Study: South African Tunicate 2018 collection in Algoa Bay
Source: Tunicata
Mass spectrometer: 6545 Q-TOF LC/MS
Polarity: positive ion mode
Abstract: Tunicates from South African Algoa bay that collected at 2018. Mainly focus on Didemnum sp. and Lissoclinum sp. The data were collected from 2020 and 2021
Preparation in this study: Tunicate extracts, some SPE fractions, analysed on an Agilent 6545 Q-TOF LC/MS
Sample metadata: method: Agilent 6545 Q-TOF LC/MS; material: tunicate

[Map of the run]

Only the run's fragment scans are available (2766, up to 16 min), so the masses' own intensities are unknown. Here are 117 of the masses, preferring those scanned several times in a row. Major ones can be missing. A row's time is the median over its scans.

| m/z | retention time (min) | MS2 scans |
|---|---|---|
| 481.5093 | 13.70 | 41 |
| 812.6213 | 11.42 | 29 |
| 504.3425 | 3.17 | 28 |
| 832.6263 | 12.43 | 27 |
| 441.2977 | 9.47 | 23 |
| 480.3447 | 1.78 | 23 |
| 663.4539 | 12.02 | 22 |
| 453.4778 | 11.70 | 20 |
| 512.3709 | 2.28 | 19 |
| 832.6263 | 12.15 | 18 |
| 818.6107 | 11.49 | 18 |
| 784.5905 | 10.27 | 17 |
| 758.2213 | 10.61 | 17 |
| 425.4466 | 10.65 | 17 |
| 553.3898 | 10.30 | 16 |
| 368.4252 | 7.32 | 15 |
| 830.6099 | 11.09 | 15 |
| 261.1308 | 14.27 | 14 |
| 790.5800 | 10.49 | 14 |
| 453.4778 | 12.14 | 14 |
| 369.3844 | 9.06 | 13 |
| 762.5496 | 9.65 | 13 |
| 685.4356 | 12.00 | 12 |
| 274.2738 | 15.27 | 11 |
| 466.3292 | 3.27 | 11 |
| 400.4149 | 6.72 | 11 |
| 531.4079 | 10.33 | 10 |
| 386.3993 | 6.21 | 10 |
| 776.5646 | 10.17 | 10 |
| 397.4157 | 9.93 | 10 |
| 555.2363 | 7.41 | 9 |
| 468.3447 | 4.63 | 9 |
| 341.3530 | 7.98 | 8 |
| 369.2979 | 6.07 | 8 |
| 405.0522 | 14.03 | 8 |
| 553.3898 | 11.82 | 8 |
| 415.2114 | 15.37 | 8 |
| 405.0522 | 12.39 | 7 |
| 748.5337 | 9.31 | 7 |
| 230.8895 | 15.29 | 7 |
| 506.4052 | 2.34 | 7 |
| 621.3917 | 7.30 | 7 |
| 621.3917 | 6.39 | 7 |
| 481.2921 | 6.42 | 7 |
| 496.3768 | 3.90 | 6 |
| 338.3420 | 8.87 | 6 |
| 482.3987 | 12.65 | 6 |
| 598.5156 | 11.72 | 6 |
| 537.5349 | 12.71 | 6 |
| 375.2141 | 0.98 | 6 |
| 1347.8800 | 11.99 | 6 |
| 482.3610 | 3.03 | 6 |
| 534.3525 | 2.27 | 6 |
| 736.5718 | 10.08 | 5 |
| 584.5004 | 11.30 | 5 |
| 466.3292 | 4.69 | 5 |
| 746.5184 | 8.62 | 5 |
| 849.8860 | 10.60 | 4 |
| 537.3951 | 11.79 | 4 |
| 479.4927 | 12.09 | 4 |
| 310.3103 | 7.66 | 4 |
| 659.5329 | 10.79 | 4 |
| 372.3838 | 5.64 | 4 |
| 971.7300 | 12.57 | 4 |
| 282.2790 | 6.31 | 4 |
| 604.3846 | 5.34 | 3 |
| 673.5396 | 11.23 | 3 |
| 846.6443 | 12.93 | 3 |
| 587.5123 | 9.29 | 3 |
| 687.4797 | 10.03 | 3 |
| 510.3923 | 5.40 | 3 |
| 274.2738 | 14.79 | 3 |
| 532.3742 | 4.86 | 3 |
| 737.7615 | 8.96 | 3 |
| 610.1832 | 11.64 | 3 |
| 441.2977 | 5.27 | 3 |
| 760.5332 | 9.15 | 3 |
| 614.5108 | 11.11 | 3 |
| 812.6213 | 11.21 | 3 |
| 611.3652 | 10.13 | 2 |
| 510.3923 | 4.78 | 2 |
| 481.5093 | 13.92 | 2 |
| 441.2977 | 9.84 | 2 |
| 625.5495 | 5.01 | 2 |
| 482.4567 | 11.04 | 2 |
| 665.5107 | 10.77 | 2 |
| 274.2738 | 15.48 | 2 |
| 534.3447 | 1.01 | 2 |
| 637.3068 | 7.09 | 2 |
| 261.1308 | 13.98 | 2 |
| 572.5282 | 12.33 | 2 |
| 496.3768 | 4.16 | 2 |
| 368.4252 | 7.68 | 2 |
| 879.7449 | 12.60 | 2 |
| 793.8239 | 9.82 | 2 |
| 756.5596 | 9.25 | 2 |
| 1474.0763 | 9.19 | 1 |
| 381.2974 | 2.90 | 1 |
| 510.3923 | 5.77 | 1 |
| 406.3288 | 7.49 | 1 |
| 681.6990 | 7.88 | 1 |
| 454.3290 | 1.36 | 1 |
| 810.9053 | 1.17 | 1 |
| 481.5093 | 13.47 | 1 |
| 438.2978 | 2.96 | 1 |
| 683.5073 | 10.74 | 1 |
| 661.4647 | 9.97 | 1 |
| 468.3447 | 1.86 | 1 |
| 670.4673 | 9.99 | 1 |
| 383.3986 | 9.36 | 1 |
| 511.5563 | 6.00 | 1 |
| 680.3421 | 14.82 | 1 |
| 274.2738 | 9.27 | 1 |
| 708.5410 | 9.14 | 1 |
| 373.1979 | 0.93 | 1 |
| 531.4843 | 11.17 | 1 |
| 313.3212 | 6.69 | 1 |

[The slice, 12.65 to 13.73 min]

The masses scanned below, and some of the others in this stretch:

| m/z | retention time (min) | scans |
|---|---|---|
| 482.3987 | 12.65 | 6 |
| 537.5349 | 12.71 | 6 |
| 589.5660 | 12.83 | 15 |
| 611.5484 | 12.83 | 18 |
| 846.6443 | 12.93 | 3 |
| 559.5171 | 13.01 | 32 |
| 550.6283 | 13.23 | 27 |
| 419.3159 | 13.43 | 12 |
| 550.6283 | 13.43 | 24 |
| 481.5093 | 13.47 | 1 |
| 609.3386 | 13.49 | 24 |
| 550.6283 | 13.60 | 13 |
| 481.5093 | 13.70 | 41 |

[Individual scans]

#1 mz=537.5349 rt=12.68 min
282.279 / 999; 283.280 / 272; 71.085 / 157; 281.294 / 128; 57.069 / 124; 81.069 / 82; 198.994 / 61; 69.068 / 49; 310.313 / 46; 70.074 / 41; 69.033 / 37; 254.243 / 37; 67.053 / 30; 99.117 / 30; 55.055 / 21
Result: Likely formula C34H68N2O2 ([M+H]+, ion C34H69N2O2+). Estimated probability 0.96.
Peaks: 57.069: C4H9+ | 71.085: C5H11+ | 81.069: C6H9+ | 281.294: C18H37N2+ | 282.279: C18H36NO+
Chance of each structure for C34H68N2O2 [M+H]+: N-[2-(hexadecanoylamino)ethyl]hexadecanamide, CCCCCCCCCCCCCCCC(=O)NCCNC(=O)CCCCCCCCCCCCCCC 50% | none of these 50%

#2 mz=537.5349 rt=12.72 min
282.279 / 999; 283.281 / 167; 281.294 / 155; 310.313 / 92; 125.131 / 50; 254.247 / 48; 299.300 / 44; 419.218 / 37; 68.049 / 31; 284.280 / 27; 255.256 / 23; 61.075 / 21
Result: Likely formula C34H68N2O2 ([M+H]+, ion C34H69N2O2+). Estimated probability 0.97.
Peaks: 254.247: C16H32NO+ | 281.294: C18H37N2+ | 282.279: C18H36NO+
Chance of each structure for C34H68N2O2 [M+H]+: N-[2-(hexadecanoylamino)ethyl]hexadecanamide, CCCCCCCCCCCCCCCC(=O)NCCNC(=O)CCCCCCCCCCCCCCC 50% | none of these 50%

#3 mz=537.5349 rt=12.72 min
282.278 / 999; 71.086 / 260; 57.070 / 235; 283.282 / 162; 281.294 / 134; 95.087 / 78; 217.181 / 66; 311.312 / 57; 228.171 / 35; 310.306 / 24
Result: Likely formula C34H68N2O2 ([M+H]+, ion C34H69N2O2+). Estimated probability 0.97.
Peaks: 57.070: C4H9+ | 71.086: C5H11+ | 281.294: C18H37N2+ | 282.278: C18H36NO+
Chance of each structure for C34H68N2O2 [M+H]+: N-[2-(hexadecanoylamino)ethyl]hexadecanamide, CCCCCCCCCCCCCCCC(=O)NCCNC(=O)CCCCCCCCCCCCCCC 50% | none of these 50%

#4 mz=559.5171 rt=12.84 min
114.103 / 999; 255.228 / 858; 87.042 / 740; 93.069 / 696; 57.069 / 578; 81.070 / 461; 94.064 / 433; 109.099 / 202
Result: Tentative composition C34H68N2NaO2+. This ion alone may not settle the call.

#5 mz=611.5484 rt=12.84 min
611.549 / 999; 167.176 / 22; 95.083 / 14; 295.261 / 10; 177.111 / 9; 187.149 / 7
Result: Ion formula C38H72N2NaO2+; adduct and structure open. This ion alone may not settle the call. Estimated probability 0.96.
Peaks: 187.149: C14H19+ | 295.261: C17H36NaO2+ | 611.549: precursor

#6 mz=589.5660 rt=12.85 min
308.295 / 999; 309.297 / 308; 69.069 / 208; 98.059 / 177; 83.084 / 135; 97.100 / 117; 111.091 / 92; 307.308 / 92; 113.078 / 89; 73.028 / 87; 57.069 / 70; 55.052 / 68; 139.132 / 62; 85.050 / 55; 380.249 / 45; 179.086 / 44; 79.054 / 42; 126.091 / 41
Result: [M+H]+ of C38H72N2O2; probably Ethylene dioleamide, CCCCCCCCC=CCCCCCCCC(=O)NCCNC(=O)CCCCCCCC=CCCCCCCCC or a near isomer. Estimated probability 0.74. Class: Fatty Acyls.
Peaks: 69.069: C5H9+ | 73.028: C3H5O2+ | 79.054: C6H7+ | 97.100: C7H13+ | 98.059: C5H8NO+ | 126.091: C7H12NO+ | 308.295: C20H38NO+
Chance of each structure for C38H72N2O2 [M+H]+: Ethylene dioleamide, CCCCCCCCC=CCCCCCCCC(=O)NCCNC(=O)CCCCCCCC=CCCCCCCCC 21% | N-[2-[[(E)-octadec-11-enoyl]amino]ethyl]octadec-11-enamide, CCCCCCC=CCCCCCCCCCC(=O)NCCNC(=O)CCCCCCCCCC=CCCCCCC 7% | none of these 72%

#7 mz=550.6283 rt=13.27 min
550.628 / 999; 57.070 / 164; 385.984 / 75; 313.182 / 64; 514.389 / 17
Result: Ion formula C38H80N+; adduct and structure open. Estimated probability 0.95.
Peaks: 57.070: C4H9+ | 550.628: precursor

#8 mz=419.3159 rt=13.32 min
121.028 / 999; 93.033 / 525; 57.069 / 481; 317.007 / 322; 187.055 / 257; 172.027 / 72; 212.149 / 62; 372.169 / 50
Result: Ion formula C26H43O4+; adduct and structure open. Estimated probability 1.00.
Peaks: 57.069: C4H9+ | 93.033: C6H5O+ | 121.028: C7H5O2+
Chance of each structure for C26H42O4 [M+H]+: Diisononyl phthalate, CC(C)CCCCCCOC(=O)c1ccccc1C(=O)OCCCCCCC(C)C 11% | none of these 89%

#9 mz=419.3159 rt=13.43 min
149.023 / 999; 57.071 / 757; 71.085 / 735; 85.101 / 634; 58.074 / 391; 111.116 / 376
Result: Formula C26H42O4 ([M+H]+), rings plus double bonds: 6. No structure assigned.
Peaks: 57.071: C4H9+ | 71.085: C5H11+ | 85.101: C6H13+ | 111.116: C8H15+ | 149.023: C8H5O3+

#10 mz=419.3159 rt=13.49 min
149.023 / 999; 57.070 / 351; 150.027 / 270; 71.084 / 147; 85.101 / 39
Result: Ranked ion formulas (unconfirmed): C26H43O4+, score 0.50. Top candidate: [M+H]+ of C26H42O4. Assuming C26H43O4+: fragment formulas: 149.023 C8H5O3+, 57.070 C4H9+. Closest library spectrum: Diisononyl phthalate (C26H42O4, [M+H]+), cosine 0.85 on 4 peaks; too weak to name it.

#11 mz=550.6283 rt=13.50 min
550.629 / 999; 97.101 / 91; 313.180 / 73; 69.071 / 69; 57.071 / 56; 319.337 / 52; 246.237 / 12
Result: Tentative composition C38H80N+. Estimated probability 0.89.
Peaks: 57.071: C4H9+ | 69.071: C5H9+ | 97.101: C7H13+ | 550.629: precursor

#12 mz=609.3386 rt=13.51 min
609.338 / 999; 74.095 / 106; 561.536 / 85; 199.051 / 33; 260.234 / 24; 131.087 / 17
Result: Tentative composition C34H50NaO8+. A better scan would help confirm this.

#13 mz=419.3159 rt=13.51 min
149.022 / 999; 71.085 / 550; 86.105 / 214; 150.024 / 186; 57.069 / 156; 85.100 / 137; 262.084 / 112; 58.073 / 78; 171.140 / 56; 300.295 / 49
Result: Ion formula C26H43O4+; adduct and structure open. A better scan would help confirm this.

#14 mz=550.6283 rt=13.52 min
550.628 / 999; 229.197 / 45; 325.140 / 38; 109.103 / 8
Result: Tentative composition C38H80N+.

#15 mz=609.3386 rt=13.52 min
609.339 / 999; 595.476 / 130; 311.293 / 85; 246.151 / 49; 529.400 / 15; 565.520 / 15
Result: Tentative composition C34H50NaO8+. A better scan would help confirm this.

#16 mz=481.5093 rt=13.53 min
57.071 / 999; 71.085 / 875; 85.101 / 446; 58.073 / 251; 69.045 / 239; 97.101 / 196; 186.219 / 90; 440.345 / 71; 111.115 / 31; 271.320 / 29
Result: Tentative composition C31H65N2O+. Estimated probability 0.75.
Peaks: 69.045: C3H5N2+ | 71.085: C5H11+ | 85.101: C6H13+ | 97.101: C7H13+

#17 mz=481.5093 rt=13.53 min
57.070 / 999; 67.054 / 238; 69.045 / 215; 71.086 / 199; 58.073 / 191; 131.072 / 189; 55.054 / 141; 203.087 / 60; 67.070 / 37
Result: Ion formula C31H65N2O+; adduct and structure open. A better scan would help confirm this. Estimated probability 0.96.
Peaks: 55.054: C4H7+ | 57.070: C4H9+ | 67.054: C5H7+ | 69.045: C3H5N2+ | 71.086: C5H11+

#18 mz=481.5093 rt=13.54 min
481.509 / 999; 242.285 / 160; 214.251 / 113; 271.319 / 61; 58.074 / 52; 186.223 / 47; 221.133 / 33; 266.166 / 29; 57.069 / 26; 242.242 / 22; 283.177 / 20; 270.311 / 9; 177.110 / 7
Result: Ion formula C31H65N2O+; adduct and structure open. A better scan would help confirm this.

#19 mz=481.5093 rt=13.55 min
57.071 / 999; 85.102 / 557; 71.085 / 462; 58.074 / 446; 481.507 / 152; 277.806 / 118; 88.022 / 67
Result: Tentative composition C31H65N2O+. Estimated probability 0.75.
Peaks: 57.071: C4H9+ | 71.085: C5H11+ | 85.102: C6H13+ | 481.507: precursor

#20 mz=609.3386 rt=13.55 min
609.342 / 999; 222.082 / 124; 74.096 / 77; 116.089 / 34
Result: Tentative composition C34H50NaO8+. A better scan would help confirm this.

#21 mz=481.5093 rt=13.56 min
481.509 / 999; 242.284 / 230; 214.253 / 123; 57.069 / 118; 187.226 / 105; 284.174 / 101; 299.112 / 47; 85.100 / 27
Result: Likely formula C31H64N2O ([M+H]+, ion C31H65N2O+). A better scan would help confirm this. Estimated probability 0.83.
Peaks: 85.100: C6H13+ | 214.253: C14H32N+ | 242.284: C16H36N+ | 481.509: precursor
Chance of each structure for C31H64N2O [M+H]+: 1-dodecyl-3-octadecylurea, CCCCCCCCCCCCCCCCCCNC(=O)NCCCCCCCCCCCC 14% | CCCCCCCCCCCCCCCCNC(=O)NCCCCCCCCCCCCCC (in silico) 7% | none of these 79%

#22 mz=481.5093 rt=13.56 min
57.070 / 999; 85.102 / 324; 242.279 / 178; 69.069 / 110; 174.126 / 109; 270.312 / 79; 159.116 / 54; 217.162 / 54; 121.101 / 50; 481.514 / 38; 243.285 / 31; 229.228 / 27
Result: Likely formula C31H64N2O ([M+H]+, ion C31H65N2O+). A better scan would help confirm this. Estimated probability 0.83.
Peaks: 57.070: C4H9+ | 69.069: C5H9+ | 85.102: C6H13+ | 121.101: C9H13+ | 481.514: precursor
Chance of each structure for C31H64N2O [M+H]+: 1-dodecyl-3-octadecylurea, CCCCCCCCCCCCCCCCCCNC(=O)NCCCCCCCCCCCC 14% | CCCCCCCCCCCCCCCCNC(=O)NCCCCCCCCCCCCCC (in silico) 7% | none of these 79%

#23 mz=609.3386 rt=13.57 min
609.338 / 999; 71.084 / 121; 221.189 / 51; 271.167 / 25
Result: Tentative composition C34H50NaO8+. A better scan would help confirm this.

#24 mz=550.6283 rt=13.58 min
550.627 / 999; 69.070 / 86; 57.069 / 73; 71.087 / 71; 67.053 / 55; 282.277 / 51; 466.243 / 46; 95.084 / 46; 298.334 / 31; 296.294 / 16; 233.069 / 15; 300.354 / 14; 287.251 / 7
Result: Ion formula C38H80N+; adduct and structure open.

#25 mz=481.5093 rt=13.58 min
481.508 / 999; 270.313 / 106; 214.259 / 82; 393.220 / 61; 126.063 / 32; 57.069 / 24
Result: Ion formula C31H65N2O+; adduct and structure open. A better scan would help confirm this.

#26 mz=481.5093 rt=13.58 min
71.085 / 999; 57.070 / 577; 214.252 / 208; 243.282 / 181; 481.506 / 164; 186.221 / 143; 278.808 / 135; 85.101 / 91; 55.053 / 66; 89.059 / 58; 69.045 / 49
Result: Likely formula C31H64N2O ([M+H]+, ion C31H65N2O+). Estimated probability 0.86.
Peaks: 57.070: C4H9+ | 69.045: C3H5N2+ | 71.085: C5H11+ | 85.101: C6H13+ | 186.221: C12H28N+ | 214.252: C14H32N+ | 481.506: precursor
Chance of each structure for C31H64N2O [M+H]+: 1-dodecyl-3-octadecylurea, CCCCCCCCCCCCCCCCCCNC(=O)NCCCCCCCCCCCC 16% | CCCCCCCCCCCCCCCCNC(=O)NCCCCCCCCCCCCCC (in silico) 8% | none of these 76%

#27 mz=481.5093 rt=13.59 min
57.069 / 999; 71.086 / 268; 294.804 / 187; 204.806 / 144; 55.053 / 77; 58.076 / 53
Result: Likely formula C31H64N2O ([M+H]+, ion C31H65N2O+). Estimated probability 0.84.
Peaks: 57.069: C4H9+ | 71.086: C5H11+
Chance of each structure for C31H64N2O [M+H]+: 1-dodecyl-3-octadecylurea, CCCCCCCCCCCCCCCCCCNC(=O)NCCCCCCCCCCCC 16% | CCCCCCCCCCCCCCCCNC(=O)NCCCCCCCCCCCCCC (in silico) 8% | none of these 76%

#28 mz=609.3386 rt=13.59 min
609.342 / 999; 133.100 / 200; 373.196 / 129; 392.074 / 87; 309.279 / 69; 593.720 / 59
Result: Tentative composition C34H50NaO8+. A better scan would help confirm this.

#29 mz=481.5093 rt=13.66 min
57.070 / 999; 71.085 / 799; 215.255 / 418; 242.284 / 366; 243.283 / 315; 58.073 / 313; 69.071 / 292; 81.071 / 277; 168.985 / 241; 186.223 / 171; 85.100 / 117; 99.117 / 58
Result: Ion formula C31H65N2O+; adduct and structure open. Estimated probability 1.00.
Peaks: 57.070: C4H9+ | 69.071: C5H9+ | 71.085: C5H11+ | 85.100: C6H13+ | 99.117: C7H15+ | 242.284: C16H36N+

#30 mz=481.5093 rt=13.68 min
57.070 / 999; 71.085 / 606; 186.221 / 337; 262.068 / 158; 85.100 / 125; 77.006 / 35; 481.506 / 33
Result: Ion formula C31H65N2O+; adduct and structure open. Estimated probability 1.00.
Peaks: 57.070: C4H9+ | 71.085: C5H11+ | 85.100: C6H13+ | 186.221: C12H28N+ | 481.506: precursor

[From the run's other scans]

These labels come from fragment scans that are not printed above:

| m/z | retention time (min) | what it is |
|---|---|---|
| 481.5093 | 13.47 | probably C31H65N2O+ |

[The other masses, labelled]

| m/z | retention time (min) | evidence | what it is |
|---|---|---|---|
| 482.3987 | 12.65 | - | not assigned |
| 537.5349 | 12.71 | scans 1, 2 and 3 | probably C34H68N2O2 [M+H]+ |
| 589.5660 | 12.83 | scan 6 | likely Ethylene dioleamide or an isomer, C38H72N2O2 [M+H]+, usually a lab contaminant |
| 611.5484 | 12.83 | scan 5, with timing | probably [M+Na]+ of the molecule that gives 589.5660 (likely Ethylene dioleamide or an isomer), usually a lab contaminant |
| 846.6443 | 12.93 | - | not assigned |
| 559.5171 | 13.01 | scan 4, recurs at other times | tentatively C34H68N2NaO2+ (perhaps background, or a peak's tail) |
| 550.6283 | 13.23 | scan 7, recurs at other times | C38H80N+ (perhaps background, or a peak's tail) |
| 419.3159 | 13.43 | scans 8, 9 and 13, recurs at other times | probably C26H42O4 [M+H]+ (perhaps background, or a peak's tail) |
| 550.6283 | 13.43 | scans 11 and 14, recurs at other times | tentatively C38H80N+ (perhaps background, or a peak's tail) |
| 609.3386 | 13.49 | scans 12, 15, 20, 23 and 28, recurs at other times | tentatively C34H50NaO8+ (perhaps background, or a peak's tail) |
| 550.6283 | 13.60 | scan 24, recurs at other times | probably C38H80N+ (perhaps background, or a peak's tail) |
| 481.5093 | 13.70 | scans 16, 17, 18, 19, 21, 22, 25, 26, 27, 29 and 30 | probably C31H64N2O [M+H]+ |

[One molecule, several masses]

- At 12.83 min, 2 masses probably come from one molecule, likely Ethylene dioleamide or an isomer (C38H72N2O2), usually a lab contaminant: 589.5660 [M+H]+ and 611.5484 [M+Na]+.